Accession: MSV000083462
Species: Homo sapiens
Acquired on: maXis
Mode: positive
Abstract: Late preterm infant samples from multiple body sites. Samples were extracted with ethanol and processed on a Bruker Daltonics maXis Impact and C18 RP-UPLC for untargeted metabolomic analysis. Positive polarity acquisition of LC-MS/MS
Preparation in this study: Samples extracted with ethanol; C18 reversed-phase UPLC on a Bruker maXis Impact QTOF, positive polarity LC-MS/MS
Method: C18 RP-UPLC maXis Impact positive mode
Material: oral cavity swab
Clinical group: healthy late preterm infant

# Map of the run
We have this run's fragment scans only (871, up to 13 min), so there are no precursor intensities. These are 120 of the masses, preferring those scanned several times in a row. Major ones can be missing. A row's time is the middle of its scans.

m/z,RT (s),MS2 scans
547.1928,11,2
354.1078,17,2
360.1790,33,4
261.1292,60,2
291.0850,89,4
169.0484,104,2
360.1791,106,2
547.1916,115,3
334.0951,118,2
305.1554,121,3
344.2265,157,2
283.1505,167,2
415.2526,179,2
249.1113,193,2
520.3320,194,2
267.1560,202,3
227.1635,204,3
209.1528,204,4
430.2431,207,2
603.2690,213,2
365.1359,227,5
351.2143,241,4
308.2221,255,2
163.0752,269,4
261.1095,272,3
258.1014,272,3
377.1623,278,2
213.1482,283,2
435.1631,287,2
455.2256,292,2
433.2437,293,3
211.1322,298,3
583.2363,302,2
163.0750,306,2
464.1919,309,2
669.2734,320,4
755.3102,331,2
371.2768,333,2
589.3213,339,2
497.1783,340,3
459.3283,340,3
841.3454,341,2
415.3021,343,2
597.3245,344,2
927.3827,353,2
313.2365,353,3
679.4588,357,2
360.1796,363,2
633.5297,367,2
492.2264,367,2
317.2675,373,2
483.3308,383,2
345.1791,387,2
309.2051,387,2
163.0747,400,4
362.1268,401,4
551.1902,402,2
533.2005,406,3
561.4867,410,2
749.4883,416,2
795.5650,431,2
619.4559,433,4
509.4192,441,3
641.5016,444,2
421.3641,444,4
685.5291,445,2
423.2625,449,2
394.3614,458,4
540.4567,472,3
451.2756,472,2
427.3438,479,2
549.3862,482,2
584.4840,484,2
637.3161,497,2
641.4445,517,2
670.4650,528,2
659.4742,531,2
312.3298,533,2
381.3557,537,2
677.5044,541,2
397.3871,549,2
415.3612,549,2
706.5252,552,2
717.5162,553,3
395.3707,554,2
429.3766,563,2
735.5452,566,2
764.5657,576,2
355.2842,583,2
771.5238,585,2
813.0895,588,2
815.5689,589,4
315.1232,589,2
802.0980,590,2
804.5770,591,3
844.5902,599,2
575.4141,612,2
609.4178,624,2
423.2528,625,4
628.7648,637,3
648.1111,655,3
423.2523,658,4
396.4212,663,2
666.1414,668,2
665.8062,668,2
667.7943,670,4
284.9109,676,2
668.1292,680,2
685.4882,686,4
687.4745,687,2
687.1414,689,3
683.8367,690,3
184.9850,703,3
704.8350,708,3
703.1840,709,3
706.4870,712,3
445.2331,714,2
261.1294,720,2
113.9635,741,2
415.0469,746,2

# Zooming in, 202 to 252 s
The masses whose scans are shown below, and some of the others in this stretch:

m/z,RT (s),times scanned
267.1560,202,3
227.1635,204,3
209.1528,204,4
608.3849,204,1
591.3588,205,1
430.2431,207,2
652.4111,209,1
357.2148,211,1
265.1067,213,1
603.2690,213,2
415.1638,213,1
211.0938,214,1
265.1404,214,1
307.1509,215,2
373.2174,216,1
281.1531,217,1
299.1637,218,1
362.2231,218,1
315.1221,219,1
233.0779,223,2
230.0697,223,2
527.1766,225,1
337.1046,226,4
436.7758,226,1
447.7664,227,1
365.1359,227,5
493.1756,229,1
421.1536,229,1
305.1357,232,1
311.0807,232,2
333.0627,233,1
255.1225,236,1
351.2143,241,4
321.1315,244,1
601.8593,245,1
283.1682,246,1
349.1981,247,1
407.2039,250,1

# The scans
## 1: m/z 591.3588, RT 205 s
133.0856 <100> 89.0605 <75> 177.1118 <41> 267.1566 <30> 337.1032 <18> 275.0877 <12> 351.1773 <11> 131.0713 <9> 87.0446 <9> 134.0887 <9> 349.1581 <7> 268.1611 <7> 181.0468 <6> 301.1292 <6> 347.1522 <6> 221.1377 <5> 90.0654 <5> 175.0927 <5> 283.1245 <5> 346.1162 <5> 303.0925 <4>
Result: Likely HO-PEG13-OH, OCCOCCOCCOCCOCCOCCOCCOCCOCCOCCOCCOCCOCCO (C26H54O14, [M+H]+). Likely class: Organooxygen compounds.
Structure candidates for C26H54O14 [M+H]+, most likely first:
- HO-PEG13-OH, OCCOCCOCCOCCOCCOCCOCCOCCOCCOCCOCCOCCOCCO 0.77
- other 0.23
Peak assignments:
- m/z 347.1522 C12H27O11+
- m/z 303.0925 C9H19O11+
- m/z 301.1292 C14H21O7+
- m/z 221.1377 C10H21O5+ (piece *CCOCCOCCOCCOCCO)
- m/z 177.1118 C8H17O4+ (piece *CCOCCOCCOCCO)
- m/z 133.0856 C6H13O3+ (piece *CCOCCOCCO)
- m/z 131.0713 C6H11O3+
- m/z 89.0605 C4H9O2+ (piece *CCOCCO)
- m/z 87.0446 C4H7O2+

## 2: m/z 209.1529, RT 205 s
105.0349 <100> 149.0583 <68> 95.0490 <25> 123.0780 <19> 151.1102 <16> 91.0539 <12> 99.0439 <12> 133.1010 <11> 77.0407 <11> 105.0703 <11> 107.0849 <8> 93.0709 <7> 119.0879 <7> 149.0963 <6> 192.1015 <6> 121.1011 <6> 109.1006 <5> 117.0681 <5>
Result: Composition C13H21O2+; not identified further.

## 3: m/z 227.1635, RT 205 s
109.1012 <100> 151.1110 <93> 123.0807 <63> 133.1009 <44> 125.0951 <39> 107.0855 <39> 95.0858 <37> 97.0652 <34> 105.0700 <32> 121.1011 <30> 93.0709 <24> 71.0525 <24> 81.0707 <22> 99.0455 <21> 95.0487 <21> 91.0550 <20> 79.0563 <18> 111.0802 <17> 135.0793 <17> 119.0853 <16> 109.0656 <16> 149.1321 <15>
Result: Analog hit: 3-hydroxy-4-decenoic acid | CCCCCC=CC(O)CC(=O)O | [M+H-H2O]+ | delta +58.0419 | +C3H6O. That gives C13H23O3+. Treat the relationship as a lead only.
Peak assignments:
- m/z 151.1110 C10H15O+ (C3H8O2 lost)
- m/z 133.1009 C10H13+
- m/z 125.0951 C8H13O+
- m/z 123.0807 C8H11O+
- m/z 111.0802 C7H11O+
- m/z 109.1012 C8H13+
- m/z 109.0656 C7H9O+
- m/z 107.0855 C8H11+
- m/z 105.0700 C8H9+
- m/z 97.0652 C6H9O+
- m/z 95.0858 C7H11+
- m/z 95.0487 C6H7O+
- m/z 93.0709 C7H9+
- m/z 91.0550 C7H7+
- m/z 81.0707 C6H9+

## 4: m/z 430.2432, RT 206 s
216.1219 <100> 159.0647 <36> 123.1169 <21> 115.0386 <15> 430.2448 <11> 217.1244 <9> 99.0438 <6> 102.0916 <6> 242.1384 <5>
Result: Likely COC(=O)CCC(=O)OCCN1C(C)(C)CC(OC(=O)CCC(=O)OC)CC1(C)C (C21H35NO8, [M+H]+). Likely class: Carboxylic acids and derivatives.
Structure candidates for C21H35NO8 [M+H]+, most likely first:
- COC(=O)CCC(=O)OCCN1C(C)(C)CC(OC(=O)CCC(=O)OC)CC1(C)C 0.78
- other 0.22
Peak assignments:
- m/z 430.2448 precursor
- m/z 242.1384 C12H20NO4+
- m/z 216.1219 C10H18NO4+
- m/z 159.0647 C7H11O4+ (piece *CCOC(=O)CCC(=O)OC)
- m/z 123.1169 C9H15+
- m/z 115.0386 C5H7O3+ (piece *C(=O)CCC(=O)OC)
- m/z 102.0916 C5H12NO+
- m/z 99.0438 C5H7O2+

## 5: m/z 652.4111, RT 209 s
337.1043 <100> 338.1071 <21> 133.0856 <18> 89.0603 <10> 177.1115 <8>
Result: Best ion formula, uncertain: C28H62NO15+.

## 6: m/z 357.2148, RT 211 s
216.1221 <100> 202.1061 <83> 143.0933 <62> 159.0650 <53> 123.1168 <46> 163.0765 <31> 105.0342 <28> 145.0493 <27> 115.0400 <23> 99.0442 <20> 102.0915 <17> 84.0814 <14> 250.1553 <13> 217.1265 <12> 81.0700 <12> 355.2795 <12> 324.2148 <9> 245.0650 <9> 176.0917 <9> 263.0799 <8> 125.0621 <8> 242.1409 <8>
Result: Probably not a sample metabolite as such: magnesium adduct ion, MgC17H34N2O2Cl+.

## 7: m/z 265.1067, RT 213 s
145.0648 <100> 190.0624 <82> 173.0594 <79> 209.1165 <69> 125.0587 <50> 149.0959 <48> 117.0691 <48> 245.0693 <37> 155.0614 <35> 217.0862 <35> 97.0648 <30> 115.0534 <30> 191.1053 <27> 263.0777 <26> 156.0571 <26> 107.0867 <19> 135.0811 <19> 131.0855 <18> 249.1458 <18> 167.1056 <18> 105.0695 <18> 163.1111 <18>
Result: Ion C14H17O5+, likely [M+H]+ of C14H16O5; structure open.
Structure candidates for C14H16O5 [M+H]+, most likely first:
- COC(=O)C=CC=Cc1cc(OC)c(O)c(OC)c1 0.46
- [2,6-dimethoxy-4-[(E)-3-oxobut-1-enyl]phenyl] acetate, COc1cc(C=CC(C)=O)cc(OC)c1OC(C)=O 0.06
- other 0.48
Peak assignments:
- m/z 217.0862 C13H13O3+ (CH4O2 lost)
- m/z 209.1165 C12H17O3+ (C2O2 lost)
- m/z 191.1053 C12H15O2+ (C2H2O3 lost)
- m/z 190.0624 C11H10O3+•
- m/z 173.0594 C11H9O2+ (C3H8O3 lost)
- m/z 167.1056 C10H15O2+ (C4H2O3 lost)
- m/z 163.1111 C11H15O+
- m/z 156.0571 C11H8O+•
- m/z 149.0959 C10H13O+
- m/z 145.0648 C10H9O+
- m/z 135.0811 C9H11O+
- m/z 131.0855 C10H11+
- m/z 125.0587 C7H9O2+
- m/z 117.0691 C9H9+
- m/z 115.0534 C9H7+
- m/z 105.0695 C8H9+
- m/z 97.0648 C6H9O+

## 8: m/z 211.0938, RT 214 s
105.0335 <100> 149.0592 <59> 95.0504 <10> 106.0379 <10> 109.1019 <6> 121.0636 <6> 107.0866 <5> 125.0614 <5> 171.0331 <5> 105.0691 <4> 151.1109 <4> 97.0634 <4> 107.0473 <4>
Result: Tentatively Azelaic acid, O=C(O)CCCCCCCC(=O)O (C9H16O4, [M+Na]+). Another ion of the same compound would help confirm this.
Peak assignments:
- m/z 121.0636 C8H9O+
- m/z 109.1019 C8H13+
- m/z 107.0866 C8H11+
- m/z 107.0473 C5H8NaO+
- m/z 105.0691 C8H9+
- m/z 105.0335 C7H5O+
- m/z 97.0634 C4H10NaO+

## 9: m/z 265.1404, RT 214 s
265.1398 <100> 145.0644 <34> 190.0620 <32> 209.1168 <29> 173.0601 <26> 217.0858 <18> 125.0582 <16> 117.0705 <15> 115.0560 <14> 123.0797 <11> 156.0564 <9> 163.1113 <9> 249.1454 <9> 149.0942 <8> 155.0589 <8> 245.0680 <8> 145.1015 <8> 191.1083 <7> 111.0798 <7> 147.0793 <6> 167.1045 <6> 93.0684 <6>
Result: Ion C13H22NaO4+, likely [M+Na]+ of C13H22O4; structure open. A better scan would help confirm this.
Peak assignments:
- m/z 265.1398 precursor
- m/z 209.1168 C12H17O3+
- m/z 167.1045 C8H16NaO2+ (C5H6O2 lost)
- m/z 163.1113 C11H15O+
- m/z 149.0942 C8H14NaO+
- m/z 147.0793 C10H11O+
- m/z 145.1015 C11H13+
- m/z 145.0644 C10H9O+
- m/z 125.0582 C5H10NaO2+
- m/z 123.0797 C8H11O+
- m/z 117.0705 C9H9+
- m/z 111.0798 C7H11O+

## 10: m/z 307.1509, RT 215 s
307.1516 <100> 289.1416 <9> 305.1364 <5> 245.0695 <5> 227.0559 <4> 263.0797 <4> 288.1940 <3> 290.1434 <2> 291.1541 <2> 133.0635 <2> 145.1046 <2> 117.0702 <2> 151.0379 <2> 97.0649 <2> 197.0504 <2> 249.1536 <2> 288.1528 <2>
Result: Best ion formula, uncertain: C15H24NaO5+.

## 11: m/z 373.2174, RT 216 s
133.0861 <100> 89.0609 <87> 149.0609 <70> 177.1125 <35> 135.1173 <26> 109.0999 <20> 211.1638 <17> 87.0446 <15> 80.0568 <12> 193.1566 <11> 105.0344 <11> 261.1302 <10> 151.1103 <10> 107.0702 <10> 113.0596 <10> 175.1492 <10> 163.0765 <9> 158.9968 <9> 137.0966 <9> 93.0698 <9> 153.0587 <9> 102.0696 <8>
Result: Neutral losses: C6H10O5 to 211.1638, C6H12O6 to 193.1566. Low-mass fragments fit 137.0966 C9H13O+, 135.1173 C10H15+, 107.0702 C4H11O3+, 93.0698 C7H9+, 87.0446 C4H7O2+.

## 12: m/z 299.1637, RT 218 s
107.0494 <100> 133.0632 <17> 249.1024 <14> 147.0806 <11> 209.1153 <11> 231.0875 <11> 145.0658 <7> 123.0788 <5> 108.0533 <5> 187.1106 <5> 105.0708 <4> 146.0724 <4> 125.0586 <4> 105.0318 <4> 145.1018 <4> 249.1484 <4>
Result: Composition C19H23O3+; not identified further. A better scan would help confirm this.
Peak assignments:
- m/z 249.1484 C15H21O3+ (C4H2 lost)
- m/z 187.1106 C13H15O+
- m/z 147.0806 C10H11O+
- m/z 145.1018 C11H13+
- m/z 145.0658 C10H9O+
- m/z 125.0586 C7H9O2+
- m/z 107.0494 C7H7O+
- m/z 105.0708 C8H9+

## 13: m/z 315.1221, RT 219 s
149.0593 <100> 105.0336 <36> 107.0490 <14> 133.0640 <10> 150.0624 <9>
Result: Tentatively Diethylene glycol dibenzoate, O=C(OCCOCCOC(=O)c1ccccc1)c1ccccc1 (C18H18O5, [M+H]+).
Structure candidates for C18H18O5 [M+H]+, most likely first:
- Diethylene glycol dibenzoate, O=C(OCCOCCOC(=O)c1ccccc1)c1ccccc1 0.55
- other 0.45
Peak assignments:
- m/z 149.0593 C9H9O2+
- m/z 133.0640 C9H9O+
- m/z 107.0490 C7H7O+
- m/z 105.0336 C7H5O+

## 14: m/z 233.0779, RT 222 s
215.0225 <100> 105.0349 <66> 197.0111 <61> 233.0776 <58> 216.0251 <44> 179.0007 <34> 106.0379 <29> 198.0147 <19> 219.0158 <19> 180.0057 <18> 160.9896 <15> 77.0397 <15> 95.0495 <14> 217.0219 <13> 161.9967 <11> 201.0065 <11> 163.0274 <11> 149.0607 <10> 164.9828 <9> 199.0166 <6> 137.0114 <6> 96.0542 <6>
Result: Composition C11H14NaO4+; not identified further. Another ion of the same compound would help confirm this. Much of the strong signal is not assigned to this ion.

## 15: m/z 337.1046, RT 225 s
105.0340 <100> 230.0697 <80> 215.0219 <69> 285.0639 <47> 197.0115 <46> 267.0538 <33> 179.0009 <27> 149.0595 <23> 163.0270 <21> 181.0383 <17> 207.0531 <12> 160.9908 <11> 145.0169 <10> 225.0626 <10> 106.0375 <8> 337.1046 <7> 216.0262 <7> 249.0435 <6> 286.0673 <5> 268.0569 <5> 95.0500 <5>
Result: Likely Diethylene glycol dibenzoate, O=C(OCCOCCOC(=O)c1ccccc1)c1ccccc1 (C18H18O5, [M+Na]+). Much of the strong signal is not assigned to this ion.

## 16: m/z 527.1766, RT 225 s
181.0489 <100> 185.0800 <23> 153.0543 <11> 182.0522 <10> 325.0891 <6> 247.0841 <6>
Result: Tentatively COc1cc(C(=O)OCC2OC(Oc3cc(OC)c(OC)c(OC)c3)C(O)C(O)C2O)cc(OC)c1O or a related isomer (C24H30O13, [M+H]+). Likely class: Tannins.
Structure candidates for C24H30O13 [M+H]+, most likely first:
- COc1cc(C(=O)OCC2OC(Oc3cc(OC)c(OC)c(OC)c3)C(O)C(O)C2O)cc(OC)c1O 0.12
- COc1cc(OC)c(OC2OC(COC(=O)c3cc(OC)c(O)c(OC)c3)C(O)C(O)C2O)c(OC)c1 (in silico) 0.04
- other 0.84
Peak assignments:
- m/z 325.0891 C15H17O8+
- m/z 185.0800 C9H13O4+
- m/z 181.0489 C9H9O4+
- m/z 153.0543 C8H9O3+

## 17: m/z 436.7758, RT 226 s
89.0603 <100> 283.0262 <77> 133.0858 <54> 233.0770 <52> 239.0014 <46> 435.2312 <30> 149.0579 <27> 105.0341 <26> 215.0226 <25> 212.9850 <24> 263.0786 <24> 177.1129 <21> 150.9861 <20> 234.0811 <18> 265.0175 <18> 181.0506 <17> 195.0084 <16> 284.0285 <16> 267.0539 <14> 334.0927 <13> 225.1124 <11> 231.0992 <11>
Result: Low-mass fragments fit 89.0603 C4H9O2+. Possible markers: 89.0603 (polyethylene glycol unit).

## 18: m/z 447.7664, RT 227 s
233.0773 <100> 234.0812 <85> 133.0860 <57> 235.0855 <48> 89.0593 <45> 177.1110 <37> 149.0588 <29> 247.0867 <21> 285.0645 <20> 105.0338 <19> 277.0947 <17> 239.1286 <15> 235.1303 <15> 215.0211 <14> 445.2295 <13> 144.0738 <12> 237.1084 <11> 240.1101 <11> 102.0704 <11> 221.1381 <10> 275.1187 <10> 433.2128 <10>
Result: Low-mass fragments fit 89.0593 C4H9O2+. Possible markers: 89.0593 (polyethylene glycol unit).

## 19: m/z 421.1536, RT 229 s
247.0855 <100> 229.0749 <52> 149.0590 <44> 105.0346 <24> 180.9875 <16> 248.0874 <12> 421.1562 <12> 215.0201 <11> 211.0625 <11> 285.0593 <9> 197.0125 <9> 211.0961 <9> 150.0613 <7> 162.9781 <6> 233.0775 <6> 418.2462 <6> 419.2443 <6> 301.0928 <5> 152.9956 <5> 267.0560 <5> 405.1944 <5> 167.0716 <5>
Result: Formula candidates: C19H25N4O5S+, score 0.17.

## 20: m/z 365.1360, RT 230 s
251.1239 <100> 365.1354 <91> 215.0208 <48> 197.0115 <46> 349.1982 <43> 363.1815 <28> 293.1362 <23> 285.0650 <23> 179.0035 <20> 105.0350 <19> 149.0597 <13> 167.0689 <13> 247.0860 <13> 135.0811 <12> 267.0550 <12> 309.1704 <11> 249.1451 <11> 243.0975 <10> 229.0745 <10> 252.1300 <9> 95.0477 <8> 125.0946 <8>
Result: Best ion formula, uncertain: C20H22NaO5+. A better scan would help confirm this.

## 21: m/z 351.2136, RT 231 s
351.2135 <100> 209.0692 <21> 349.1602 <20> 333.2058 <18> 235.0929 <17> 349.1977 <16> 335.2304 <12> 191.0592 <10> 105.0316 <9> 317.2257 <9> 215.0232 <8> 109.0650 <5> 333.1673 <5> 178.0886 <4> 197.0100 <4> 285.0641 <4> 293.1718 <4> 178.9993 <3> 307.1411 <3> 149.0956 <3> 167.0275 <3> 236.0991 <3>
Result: Ion C18H32NaO5+, likely [M+Na]+ of C18H32O5; structure open.

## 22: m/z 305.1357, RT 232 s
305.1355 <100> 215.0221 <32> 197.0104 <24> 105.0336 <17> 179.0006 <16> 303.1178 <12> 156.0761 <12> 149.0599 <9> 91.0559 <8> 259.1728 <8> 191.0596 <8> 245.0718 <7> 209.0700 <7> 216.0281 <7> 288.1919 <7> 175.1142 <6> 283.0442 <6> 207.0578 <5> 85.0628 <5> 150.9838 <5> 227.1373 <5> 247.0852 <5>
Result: Best ion formula, uncertain: C15H22NaO5+. A better scan would help confirm this.

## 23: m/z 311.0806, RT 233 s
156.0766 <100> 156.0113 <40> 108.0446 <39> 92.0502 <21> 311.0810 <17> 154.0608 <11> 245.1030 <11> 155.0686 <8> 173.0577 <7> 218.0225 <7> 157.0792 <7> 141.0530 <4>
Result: Likely Sulfadimethoxine, COc1cc(NS(=O)(=O)c2ccc(N)cc2)nc(OC)n1 (C12H14N4O4S, [M+H]+). Likely class: Benzene and substituted derivatives.
Structure candidates for C12H14N4O4S [M+H]+, most likely first:
- Sulfadimethoxine, COc1cc(NS(=O)(=O)c2ccc(N)cc2)nc(OC)n1 0.79
- sulphamoprine, COc1cc(OC)nc(NS(=O)(=O)c2ccc(N)cc2)n1 0.09
- Sulfadoxine, COc1ncnc(NS(=O)(=O)c2ccc(N)cc2)c1OC 0.05
- other 0.07
Peak assignments:
- m/z 311.0810 precursor
- m/z 245.1030 C12H13N4O2+ (H2O2S lost)
- m/z 218.0225 C6H8N3O4S+ (piece *S(=O)(=O)Nc1cc(OC)nc(OC)n1)
- m/z 156.0766 C6H10N3O2+ (piece *Nc1cc(OC)nc(OC)n1)
- m/z 156.0113 C6H6NO2S+ (piece *S(=O)(=O)c1ccc(N)cc1)
- m/z 154.0608 C6H8N3O2+ (piece *Nc1cc(OC)nc(OC)n1)
- m/z 108.0446 C6H6NO+
- m/z 92.0502 C6H6N+ (piece *c1ccc(N)cc1)

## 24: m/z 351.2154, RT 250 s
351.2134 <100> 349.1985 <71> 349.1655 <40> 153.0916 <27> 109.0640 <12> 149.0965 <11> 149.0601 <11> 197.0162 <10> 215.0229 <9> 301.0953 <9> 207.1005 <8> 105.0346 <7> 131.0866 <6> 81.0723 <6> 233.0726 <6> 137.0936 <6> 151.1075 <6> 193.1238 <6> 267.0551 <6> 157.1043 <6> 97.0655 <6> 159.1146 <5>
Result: Ion C20H31O5+, likely [M+H]+ of C20H30O5; structure open.

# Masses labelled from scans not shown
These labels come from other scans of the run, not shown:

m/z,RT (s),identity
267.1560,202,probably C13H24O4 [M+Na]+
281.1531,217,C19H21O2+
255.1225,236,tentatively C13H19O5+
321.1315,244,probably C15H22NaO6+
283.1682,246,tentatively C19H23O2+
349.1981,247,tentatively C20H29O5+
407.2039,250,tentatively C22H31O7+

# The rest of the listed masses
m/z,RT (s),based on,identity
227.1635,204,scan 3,C13H23O3+
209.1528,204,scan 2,probably C13H21O2+
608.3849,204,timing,"probably [M+NH4]+ of the molecule that gives 591.3588 (likely HO-PEG13-OH), usually a lab contaminant"
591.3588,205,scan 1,"likely HO-PEG13-OH, C26H54O14 [M+H]+, usually a lab contaminant"
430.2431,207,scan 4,"likely COC(=O)CCC(=O)OCCN1C(C)(C)CC(OC(=O)CCC(=O)OC)CC1(C)C, C21H35NO8 [M+H]+, usually a lab contaminant"
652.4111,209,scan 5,tentatively C28H62NO15+
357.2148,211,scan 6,probably a magnesium adduct ion
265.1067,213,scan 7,probably C14H16O5 [M+H]+
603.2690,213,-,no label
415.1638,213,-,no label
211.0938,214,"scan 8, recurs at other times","tentatively Azelaic acid, C9H16O4 [M+Na]+ (perhaps background, or a peak's tail)"
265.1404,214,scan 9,probably C13H22O4 [M+Na]+
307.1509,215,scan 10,tentatively C15H24NaO5+
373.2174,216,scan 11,no label
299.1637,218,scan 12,probably C19H23O3+
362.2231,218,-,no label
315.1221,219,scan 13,"tentatively Diethylene glycol dibenzoate, C18H18O5 [M+H]+, usually a lab contaminant"
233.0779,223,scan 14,probably C11H14NaO4+ (the spectrum may be mixed)
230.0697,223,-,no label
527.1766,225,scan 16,"tentatively COc1cc(C(=O)OCC2OC(Oc3cc(OC)c(OC)c(OC)c3)C(O)C(O)C2O)cc(OC)c1O or an isomer, C24H30O13 [M+H]+"
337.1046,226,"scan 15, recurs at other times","likely Diethylene glycol dibenzoate, C18H18O5 [M+Na]+ (the spectrum may be mixed), usually a lab contaminant (perhaps background, or a peak's tail)"
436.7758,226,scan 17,no label
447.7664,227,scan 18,no label
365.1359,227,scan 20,tentatively C20H22NaO5+
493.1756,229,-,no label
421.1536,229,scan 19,no label
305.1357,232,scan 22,tentatively C15H22NaO5+
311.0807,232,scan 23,"likely Sulfadimethoxine, C12H14N4O4S [M+H]+, often an added standard"
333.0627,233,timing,"probably [M+Na]+ of the molecule that gives 311.0807 (likely Sulfadimethoxine), often an added standard"
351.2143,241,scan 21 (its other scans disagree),probably C18H32O5 [M+Na]+
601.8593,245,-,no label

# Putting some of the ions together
- At 205 s, 2 masses probably come from one molecule, likely HO-PEG13-OH (C26H54O14), usually a lab contaminant: 591.3588 [M+H]+ and 608.3849 [M+NH4]+.
- At 232 s, 2 masses probably come from one molecule, likely Sulfadimethoxine (C12H14N4O4S), often an added standard: 311.0807 [M+H]+ and 333.0627 [M+Na]+.